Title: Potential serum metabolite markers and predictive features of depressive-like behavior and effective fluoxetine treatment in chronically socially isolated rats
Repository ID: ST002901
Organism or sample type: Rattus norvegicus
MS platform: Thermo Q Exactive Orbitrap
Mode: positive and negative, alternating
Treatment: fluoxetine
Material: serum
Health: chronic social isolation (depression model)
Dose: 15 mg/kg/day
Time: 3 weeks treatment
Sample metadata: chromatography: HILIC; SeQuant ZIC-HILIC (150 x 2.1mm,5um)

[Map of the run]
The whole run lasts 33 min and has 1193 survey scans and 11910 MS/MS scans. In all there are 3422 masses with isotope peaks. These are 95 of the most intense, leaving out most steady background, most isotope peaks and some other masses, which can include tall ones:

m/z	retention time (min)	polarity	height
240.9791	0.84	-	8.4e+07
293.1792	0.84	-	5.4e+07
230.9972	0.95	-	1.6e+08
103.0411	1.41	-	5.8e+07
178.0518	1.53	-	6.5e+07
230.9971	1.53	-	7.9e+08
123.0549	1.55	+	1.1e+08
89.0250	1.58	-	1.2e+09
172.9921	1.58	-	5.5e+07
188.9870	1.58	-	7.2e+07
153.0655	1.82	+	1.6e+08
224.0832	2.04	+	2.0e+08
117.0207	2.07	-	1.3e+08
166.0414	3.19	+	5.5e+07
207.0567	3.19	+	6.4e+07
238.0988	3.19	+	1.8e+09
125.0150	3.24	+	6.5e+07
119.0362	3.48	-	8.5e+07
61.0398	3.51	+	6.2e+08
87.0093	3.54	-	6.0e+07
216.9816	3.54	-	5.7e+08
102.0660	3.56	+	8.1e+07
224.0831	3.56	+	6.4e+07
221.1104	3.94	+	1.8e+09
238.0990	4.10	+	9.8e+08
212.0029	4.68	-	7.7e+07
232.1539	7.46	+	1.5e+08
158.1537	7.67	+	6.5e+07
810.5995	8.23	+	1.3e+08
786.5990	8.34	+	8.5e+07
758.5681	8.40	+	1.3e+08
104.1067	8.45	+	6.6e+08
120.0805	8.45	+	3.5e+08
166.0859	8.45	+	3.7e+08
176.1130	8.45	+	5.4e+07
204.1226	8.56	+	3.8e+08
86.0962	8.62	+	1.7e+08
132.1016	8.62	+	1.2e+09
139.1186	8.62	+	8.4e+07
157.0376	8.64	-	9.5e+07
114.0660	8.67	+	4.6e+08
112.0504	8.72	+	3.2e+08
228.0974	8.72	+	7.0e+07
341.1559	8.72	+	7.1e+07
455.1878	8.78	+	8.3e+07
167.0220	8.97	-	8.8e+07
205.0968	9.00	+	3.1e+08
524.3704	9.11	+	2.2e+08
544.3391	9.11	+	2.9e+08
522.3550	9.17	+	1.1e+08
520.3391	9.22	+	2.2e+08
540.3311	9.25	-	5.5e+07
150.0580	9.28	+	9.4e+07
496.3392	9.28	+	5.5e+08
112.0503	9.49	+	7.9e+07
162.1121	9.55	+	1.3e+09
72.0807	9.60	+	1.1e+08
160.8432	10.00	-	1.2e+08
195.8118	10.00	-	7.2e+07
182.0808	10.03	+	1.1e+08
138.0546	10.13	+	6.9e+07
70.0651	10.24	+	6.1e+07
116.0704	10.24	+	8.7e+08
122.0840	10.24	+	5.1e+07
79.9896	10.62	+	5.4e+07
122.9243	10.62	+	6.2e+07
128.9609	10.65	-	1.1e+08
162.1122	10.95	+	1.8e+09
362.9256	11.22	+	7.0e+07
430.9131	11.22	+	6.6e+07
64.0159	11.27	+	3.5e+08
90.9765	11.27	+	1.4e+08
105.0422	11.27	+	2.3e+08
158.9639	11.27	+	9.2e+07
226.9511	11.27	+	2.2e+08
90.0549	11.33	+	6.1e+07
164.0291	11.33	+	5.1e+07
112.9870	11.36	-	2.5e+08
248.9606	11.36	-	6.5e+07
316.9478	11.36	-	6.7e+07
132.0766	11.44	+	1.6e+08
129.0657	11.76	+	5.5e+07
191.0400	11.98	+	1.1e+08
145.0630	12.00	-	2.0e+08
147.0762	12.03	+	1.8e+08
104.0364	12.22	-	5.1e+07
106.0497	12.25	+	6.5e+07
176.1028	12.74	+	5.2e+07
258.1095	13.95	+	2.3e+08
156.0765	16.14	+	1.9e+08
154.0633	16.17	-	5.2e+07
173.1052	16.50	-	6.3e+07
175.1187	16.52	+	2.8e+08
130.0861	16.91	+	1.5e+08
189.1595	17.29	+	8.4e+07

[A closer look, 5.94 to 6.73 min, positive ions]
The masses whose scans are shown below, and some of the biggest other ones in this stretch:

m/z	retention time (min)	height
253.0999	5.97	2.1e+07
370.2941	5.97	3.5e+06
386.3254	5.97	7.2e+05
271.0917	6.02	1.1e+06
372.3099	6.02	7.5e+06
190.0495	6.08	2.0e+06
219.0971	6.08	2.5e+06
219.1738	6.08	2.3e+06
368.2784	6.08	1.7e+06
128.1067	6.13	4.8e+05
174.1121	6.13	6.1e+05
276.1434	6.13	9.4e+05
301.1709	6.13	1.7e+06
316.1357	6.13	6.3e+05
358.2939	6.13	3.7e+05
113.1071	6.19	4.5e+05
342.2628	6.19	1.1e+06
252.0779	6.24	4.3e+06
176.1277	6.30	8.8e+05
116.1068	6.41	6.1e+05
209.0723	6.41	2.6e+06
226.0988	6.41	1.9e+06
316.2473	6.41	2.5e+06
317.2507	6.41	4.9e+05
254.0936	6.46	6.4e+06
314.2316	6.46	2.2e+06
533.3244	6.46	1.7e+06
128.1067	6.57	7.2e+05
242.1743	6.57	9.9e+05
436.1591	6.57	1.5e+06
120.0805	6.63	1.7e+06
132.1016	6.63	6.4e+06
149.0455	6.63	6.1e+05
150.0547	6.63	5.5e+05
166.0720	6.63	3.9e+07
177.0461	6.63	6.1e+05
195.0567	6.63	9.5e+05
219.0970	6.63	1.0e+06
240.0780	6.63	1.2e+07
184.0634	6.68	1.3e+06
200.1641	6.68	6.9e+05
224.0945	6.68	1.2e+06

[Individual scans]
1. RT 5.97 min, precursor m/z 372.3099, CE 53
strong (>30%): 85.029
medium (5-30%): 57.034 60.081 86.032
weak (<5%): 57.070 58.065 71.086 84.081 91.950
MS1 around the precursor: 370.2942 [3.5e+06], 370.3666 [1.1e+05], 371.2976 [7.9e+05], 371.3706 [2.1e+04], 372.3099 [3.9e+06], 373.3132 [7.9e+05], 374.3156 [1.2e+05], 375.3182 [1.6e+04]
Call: CAR 14:0, C21H41NO4, [M+H]+ (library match). Branching and the place of the chain on the backbone are not determined. Compound class: acylcarnitine.
Peaks: 57.034 C3H5O+; 57.070 C4H9+; 58.065 C3H8N+; 60.081 C3H10N+; 71.086 C5H11+; 85.029 C4H5O2+

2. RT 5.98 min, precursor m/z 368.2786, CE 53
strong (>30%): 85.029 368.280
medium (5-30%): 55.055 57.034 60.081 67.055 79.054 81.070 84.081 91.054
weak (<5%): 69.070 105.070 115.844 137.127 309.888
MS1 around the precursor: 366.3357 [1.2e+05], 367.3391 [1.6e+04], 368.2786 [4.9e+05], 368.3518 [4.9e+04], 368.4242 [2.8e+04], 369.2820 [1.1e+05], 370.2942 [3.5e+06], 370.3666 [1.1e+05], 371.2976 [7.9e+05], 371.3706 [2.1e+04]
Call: Composition C21H38NO4+; not identified further. Estimated probability 1.00. Likely class: Fatty Acyls.
Peaks: 55.055 C4H7+; 57.034 C3H5O+; 60.081 C3H10N+; 67.055 C5H7+; 79.054 C6H7+; 81.070 C6H9+; 84.081 C5H10N+; 85.029 C4H5O2+; 91.054 C7H7+; 368.280 C21H38NO4+ precursor

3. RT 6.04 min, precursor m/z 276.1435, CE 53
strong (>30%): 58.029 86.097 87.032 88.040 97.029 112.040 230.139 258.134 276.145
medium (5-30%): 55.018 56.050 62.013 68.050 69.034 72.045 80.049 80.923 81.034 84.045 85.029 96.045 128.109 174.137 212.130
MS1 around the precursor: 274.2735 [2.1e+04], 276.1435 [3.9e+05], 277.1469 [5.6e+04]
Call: Composition C12H22NO6+; not identified further. Estimated probability 0.99. Likely class: Carboxylic acids and derivatives.
Peaks: 55.018 C3H3O+; 56.050 C3H6N+; 58.029 C2H4NO+; 68.050 C4H6N+; 69.034 C4H5O+; 72.045 C3H6NO+; 80.049 C5H6N+; 81.034 C5H5O+; 84.045 C4H6NO+; 85.029 C4H5O2+; 86.097 C5H12N+; 88.040 C3H6NO2+; 96.045 C5H6NO+; 97.029 C5H5O2+; 112.040 C5H6NO2+; 230.139 C11H20NO4+; 258.134 C12H20NO5+; 276.145 C12H22NO6+ precursor
Chance of each structure for C12H23NO7 [M+H-H2O]+: CC(C)CC(NC(C=O)C(O)C(O)C(O)CO)C(=O)O: 0.07; CCC(C)C(NC(C=O)C(O)C(O)C(O)CO)C(=O)O (in silico): 0.05; not listed: 0.88

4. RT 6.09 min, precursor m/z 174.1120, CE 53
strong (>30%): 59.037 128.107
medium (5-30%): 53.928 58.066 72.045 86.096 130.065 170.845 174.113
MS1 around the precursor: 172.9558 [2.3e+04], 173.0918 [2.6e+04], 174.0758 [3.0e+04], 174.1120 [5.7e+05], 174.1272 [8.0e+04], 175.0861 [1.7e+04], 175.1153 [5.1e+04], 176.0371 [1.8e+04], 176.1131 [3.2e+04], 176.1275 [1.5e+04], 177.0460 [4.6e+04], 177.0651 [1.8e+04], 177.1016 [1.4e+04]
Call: C8H16NO3+; most likely C8H15NO3 as [M+H]+. No structure assigned. Estimated probability 0.99. Likely class: Carboxylic acids and derivatives.
Peaks: 58.066 C3H8N+; 72.045 C3H6NO+; 86.096 C5H12N+; 128.107 C7H14NO+; 174.113 C8H16NO3+ precursor
Chance of each structure for C8H15NO3 [M+H]+: N-acetyl-l-leucine, CC(=O)NC(CC(C)C)C(=O)O: 0.38; N-Acetyl-allo-isoleucine, CCC(C)C(NC(C)=O)C(=O)O: 0.04; 3-methyl-2-(2-oxopropylamino)butanoic acid, CC(=O)CNC(C(=O)O)C(C)C: 0.03; not listed: 0.55

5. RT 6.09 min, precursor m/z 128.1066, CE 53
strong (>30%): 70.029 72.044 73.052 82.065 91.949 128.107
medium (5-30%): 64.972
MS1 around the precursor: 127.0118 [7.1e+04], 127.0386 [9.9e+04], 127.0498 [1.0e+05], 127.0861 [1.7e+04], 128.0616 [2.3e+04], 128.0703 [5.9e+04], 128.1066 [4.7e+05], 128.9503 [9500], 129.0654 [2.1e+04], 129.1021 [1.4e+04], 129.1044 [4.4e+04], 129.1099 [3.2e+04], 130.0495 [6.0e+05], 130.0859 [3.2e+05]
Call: Comes out with scan 4, which has this ion among its fragments, so it may be a piece formed before the scan. Going by this scan only: Composition C7H14NO+; not identified further. Estimated probability 0.99.
Peaks: 70.029 C3H4NO+; 72.044 C3H6NO+; 82.065 C5H8N+; 128.107 C7H14NO+ precursor

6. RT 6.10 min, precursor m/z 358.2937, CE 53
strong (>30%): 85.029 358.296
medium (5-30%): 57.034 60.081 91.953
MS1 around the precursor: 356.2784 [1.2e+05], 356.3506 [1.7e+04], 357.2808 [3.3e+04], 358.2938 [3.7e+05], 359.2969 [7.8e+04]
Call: Ion formula probably C20H40NO4+. Estimated probability 0.83. Likely class: Fatty Acyls.
Peaks: 57.034 C3H5O+; 60.081 C3H10N+; 85.029 C4H5O2+; 358.296 C20H40NO4+ precursor

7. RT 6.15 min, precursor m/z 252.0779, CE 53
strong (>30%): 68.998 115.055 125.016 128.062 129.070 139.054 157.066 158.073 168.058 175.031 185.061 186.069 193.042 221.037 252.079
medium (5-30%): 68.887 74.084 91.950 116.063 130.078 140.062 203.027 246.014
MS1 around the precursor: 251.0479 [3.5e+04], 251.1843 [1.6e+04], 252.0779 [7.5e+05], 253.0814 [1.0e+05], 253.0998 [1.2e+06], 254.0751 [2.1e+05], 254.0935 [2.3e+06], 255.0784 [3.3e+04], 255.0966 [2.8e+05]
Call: Composition C13H15ClNO2+; not identified further. Estimated probability 0.95.
Peaks: 68.998 C3HO2+; 115.055 C9H7+; 116.063 C9H8+•; 125.016 C7H6Cl+; 128.062 C10H8+•; 129.070 C10H9+; 130.078 C10H10+•; 139.054 C11H7+; 140.062 C11H8+•; 157.066 C11H9O+; 168.058 C9H11ClN+; 175.031 C11H8Cl+; 185.061 C9H12ClNO+•; 186.069 C9H13ClNO+; 193.042 C11H10ClO+; 203.027 C12H8ClO+; 221.037 C12H10ClO2+; 252.079 C13H15ClNO2+ precursor

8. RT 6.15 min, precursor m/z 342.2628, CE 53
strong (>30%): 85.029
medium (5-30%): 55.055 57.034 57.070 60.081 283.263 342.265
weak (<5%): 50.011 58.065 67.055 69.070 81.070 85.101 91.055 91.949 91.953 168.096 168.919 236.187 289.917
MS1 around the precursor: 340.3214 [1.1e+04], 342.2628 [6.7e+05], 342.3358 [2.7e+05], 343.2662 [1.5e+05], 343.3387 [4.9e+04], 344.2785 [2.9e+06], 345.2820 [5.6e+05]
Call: Composition C19H36NO4+; not identified further. Estimated probability 1.00. Likely class: Fatty Acyls.
Peaks: 55.055 C4H7+; 57.034 C3H5O+; 57.070 C4H9+; 60.081 C3H10N+; 67.055 C5H7+; 85.029 C4H5O2+; 283.263 C18H35O2+; 342.265 C19H36NO4+ precursor

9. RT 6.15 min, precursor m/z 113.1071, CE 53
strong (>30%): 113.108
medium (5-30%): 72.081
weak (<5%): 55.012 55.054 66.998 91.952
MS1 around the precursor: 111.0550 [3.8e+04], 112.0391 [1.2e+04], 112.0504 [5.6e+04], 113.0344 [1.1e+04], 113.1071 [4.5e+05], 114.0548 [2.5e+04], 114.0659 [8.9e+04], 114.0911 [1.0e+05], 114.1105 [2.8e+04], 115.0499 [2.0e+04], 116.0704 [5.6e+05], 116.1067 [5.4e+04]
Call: Composition C6H13N2+; not identified further. Estimated probability 0.99.
Peaks: 55.054 C4H7+; 72.081 C4H10N+; 113.108 C6H13N2+ precursor

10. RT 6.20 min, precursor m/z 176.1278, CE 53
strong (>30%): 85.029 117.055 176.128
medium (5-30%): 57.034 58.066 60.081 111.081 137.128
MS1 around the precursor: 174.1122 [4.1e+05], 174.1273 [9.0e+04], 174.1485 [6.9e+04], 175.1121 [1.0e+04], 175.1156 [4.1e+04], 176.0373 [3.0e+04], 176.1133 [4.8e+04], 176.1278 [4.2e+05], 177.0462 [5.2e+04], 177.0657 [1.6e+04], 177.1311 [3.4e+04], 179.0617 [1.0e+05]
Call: C8H18NO3+; most likely C8H18NO3 as [M]+. No structure assigned. Estimated probability 0.79.
Peaks: 57.034 C3H5O+; 58.066 C3H8N+; 60.081 C3H10N+; 85.029 C4H5O2+; 111.081 C7H11O+; 117.055 C5H9O3+; 176.128 C8H18NO3+ precursor
Chance of each structure for C8H18NO3 [M]+: [(2R)-2-hydroxy-4-methoxy-4-oxobutyl]-trimethylazanium, COC(=O)CC(O)C[N+](C)(C)C: 0.49; not listed: 0.51

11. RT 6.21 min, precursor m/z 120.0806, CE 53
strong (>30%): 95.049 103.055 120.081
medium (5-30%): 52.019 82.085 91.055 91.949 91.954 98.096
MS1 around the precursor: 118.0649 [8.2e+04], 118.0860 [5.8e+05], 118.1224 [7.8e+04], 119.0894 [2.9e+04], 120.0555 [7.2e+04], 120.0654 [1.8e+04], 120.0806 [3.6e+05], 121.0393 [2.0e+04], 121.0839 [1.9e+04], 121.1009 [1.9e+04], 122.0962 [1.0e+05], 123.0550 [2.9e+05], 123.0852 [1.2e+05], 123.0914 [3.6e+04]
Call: Composition C8H10N+; not identified further. May be an in-source fragment.

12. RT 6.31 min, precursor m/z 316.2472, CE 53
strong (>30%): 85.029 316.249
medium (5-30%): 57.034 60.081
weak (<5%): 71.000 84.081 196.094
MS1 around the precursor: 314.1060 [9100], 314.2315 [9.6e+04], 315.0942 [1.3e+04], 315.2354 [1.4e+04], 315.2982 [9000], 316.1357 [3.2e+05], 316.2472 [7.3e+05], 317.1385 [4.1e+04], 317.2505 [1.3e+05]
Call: Composition C17H34NO4+; not identified further. Estimated probability 1.00. Likely class: Fatty Acyls.
Peaks: 57.034 C3H5O+; 60.081 C3H10N+; 85.029 C4H5O2+; 316.249 C17H34NO4+ precursor

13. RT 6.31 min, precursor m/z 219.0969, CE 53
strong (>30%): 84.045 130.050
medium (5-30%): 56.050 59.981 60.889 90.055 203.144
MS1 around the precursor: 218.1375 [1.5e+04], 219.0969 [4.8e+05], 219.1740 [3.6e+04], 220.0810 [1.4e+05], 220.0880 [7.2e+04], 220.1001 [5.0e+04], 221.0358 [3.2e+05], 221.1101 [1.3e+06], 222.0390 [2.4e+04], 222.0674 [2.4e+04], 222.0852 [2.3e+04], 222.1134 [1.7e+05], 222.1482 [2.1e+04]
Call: C8H15N2O5+; most likely C8H14N2O5 as [M+H]+. No structure assigned. Estimated probability 0.98. Likely class: Carboxylic acids and derivatives.
Peaks: 56.050 C3H6N+; 84.045 C4H6NO+; 90.055 C3H8NO2+; 130.050 C5H8NO3+

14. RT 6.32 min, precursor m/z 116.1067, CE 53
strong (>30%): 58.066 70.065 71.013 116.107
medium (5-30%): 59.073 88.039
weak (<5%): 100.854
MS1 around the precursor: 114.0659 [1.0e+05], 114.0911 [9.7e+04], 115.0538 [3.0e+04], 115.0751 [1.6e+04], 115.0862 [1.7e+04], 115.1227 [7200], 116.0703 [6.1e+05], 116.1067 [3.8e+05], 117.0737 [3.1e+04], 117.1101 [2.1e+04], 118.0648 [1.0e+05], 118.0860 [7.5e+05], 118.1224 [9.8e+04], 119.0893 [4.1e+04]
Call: Composition C6H14NO+; not identified further. Estimated probability 1.00.
Peaks: 58.066 C3H8N+; 70.065 C4H8N+; 116.107 C6H14NO+ precursor

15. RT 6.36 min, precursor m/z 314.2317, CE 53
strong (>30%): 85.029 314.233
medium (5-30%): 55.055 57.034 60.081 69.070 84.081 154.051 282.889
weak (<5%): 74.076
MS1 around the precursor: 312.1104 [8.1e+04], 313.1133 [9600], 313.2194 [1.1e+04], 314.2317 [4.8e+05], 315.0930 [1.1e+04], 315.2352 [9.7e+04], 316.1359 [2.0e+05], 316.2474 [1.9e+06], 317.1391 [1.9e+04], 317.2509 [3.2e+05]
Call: Composition C17H32NO4+; not identified further. Estimated probability 1.00. Likely class: Fatty Acyls.
Peaks: 55.055 C4H7+; 57.034 C3H5O+; 60.081 C3H10N+; 69.070 C5H9+; 84.081 C5H10N+; 85.029 C4H5O2+; 154.051 C7H8NO3+; 314.233 C17H32NO4+ precursor

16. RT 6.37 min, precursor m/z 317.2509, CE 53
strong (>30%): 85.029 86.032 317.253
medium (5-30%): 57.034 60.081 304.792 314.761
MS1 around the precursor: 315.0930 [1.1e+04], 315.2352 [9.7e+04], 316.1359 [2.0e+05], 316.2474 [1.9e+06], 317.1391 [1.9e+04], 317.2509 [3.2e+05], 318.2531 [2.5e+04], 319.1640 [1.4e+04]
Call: Composition C17H34NO4+; not identified further. Estimated probability 0.98. Likely class: Fatty Acyls. What was isolated is the M+1 isotope of that ion.

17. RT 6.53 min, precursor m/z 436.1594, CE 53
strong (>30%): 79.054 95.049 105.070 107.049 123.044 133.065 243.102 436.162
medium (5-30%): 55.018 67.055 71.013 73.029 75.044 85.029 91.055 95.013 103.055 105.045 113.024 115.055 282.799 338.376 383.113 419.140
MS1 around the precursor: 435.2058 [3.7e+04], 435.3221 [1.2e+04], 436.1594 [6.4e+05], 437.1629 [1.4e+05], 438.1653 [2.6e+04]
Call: C21H26NO9+; most likely C21H22O9 as [M+NH4]+. No structure assigned. Estimated probability 0.98. Likely class: Isoflavonoids.
Peaks: 55.018 C3H3O+; 67.055 C5H7+; 71.013 C3H3O2+; 73.029 C3H5O2+; 75.044 C3H7O2+; 79.054 C6H7+; 85.029 C4H5O2+; 91.055 C7H7+; 95.013 C5H3O2+; 95.049 C6H7O+; 103.055 C8H7+; 105.070 C8H9+; 107.049 C7H7O+; 113.024 C5H5O3+; 115.055 C9H7+; 123.044 C7H7O2+; 133.065 C9H9O+; 243.102 C15H15O3+; 383.113 C21H19O7+; 436.162 C21H26NO9+ precursor
Chance of each structure for C21H22O9 [M+NH4]+: Equol 7-O-glucuronide, O=C(O)C1OC(Oc2ccc3c(c2)OCC(c2ccc(O)cc2)C3)C(O)C(O)C1O: 0.33; Equol 4'-O-glucuronide, O=C(O)C1OC(Oc2ccc(C3COc4cc(O)ccc4C3)cc2)C(O)C(O)C1O: 0.06; not listed: 0.61

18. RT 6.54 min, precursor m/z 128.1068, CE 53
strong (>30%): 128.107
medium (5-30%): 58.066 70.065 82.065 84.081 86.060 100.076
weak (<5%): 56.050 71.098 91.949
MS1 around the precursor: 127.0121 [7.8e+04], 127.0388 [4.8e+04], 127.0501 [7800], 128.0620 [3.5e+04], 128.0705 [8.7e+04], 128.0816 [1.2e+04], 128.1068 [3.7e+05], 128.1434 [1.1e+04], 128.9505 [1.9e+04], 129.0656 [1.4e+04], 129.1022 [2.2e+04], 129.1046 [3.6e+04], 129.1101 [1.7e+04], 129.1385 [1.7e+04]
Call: Composition C7H14NO+; not identified further. Estimated probability 1.00.
Peaks: 56.050 C3H6N+; 58.066 C3H8N+; 70.065 C4H8N+; 82.065 C5H8N+; 84.081 C5H10N+; 86.060 C4H8NO+; 100.076 C5H10NO+; 128.107 C7H14NO+ precursor

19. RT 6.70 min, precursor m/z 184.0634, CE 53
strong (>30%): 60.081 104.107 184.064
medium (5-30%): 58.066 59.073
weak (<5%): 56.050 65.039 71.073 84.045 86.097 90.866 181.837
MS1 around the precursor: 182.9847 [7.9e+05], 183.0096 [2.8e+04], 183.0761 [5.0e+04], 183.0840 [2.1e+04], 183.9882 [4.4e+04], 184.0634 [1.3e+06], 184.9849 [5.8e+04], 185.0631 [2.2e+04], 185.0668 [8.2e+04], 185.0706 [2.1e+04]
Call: Composition C5H14NO4S+; not identified further. Estimated probability 1.00. Likely class: Organic sulfuric acids and derivatives.
Peaks: 58.066 C3H8N+; 60.081 C3H10N+; 104.107 C5H14NO+; 184.064 C5H14NO4S+ precursor

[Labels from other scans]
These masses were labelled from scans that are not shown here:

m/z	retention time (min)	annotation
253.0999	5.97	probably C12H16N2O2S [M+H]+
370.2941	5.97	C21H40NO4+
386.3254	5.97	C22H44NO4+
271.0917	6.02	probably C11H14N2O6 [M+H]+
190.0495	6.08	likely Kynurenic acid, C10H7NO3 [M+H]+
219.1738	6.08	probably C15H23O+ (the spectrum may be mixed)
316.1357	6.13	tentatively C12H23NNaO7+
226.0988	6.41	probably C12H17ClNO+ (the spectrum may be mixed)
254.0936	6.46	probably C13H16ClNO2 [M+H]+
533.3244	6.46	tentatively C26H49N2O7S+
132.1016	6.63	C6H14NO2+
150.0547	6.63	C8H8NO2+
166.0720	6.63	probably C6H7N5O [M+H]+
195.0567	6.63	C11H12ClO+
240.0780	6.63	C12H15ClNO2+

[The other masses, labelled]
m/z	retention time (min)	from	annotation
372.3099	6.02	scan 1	putatively CAR 14:0, C21H41NO4 [M+H]+
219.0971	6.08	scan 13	probably C8H14N2O5 [M+H]+
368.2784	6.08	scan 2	C21H38NO4+
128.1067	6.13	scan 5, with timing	C7H14NO+, probably an in-source fragment of the molecule that gives 174.1121 (C8H15NO3)
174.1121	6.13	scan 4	probably C8H15NO3 [M+H]+
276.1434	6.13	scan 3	C12H22NO6+
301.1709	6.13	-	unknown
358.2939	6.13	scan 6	tentatively C20H40NO4+
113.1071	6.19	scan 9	C6H13N2+
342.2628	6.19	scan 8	C19H36NO4+
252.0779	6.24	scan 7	C13H15ClNO2+
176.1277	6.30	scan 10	probably C8H18NO3 [M]+
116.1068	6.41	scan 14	C6H14NO+
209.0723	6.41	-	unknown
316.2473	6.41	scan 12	C17H34NO4+
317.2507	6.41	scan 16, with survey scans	probably an isotope peak of 316.2473
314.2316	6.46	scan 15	C17H32NO4+
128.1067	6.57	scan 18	C7H14NO+
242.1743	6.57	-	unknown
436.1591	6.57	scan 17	probably C21H22O9 [M+NH4]+
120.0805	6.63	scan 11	probably C8H10N+
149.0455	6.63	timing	probably [M+H-NH3]+ of the molecule that gives 166.0720 (C6H7N5O)
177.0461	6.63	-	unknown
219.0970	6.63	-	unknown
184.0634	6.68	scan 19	C5H14NO4S+
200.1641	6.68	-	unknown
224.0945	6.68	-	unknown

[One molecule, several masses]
- At 6.13 min, 2 masses probably come from one molecule, C8H15NO3: 174.1121 [M+H]+ and 128.1067 fragment.
- At 6.63 min, 2 masses probably come from one molecule, C6H7N5O: 166.0720 [M+H]+ and 149.0455 [M+H-NH3]+.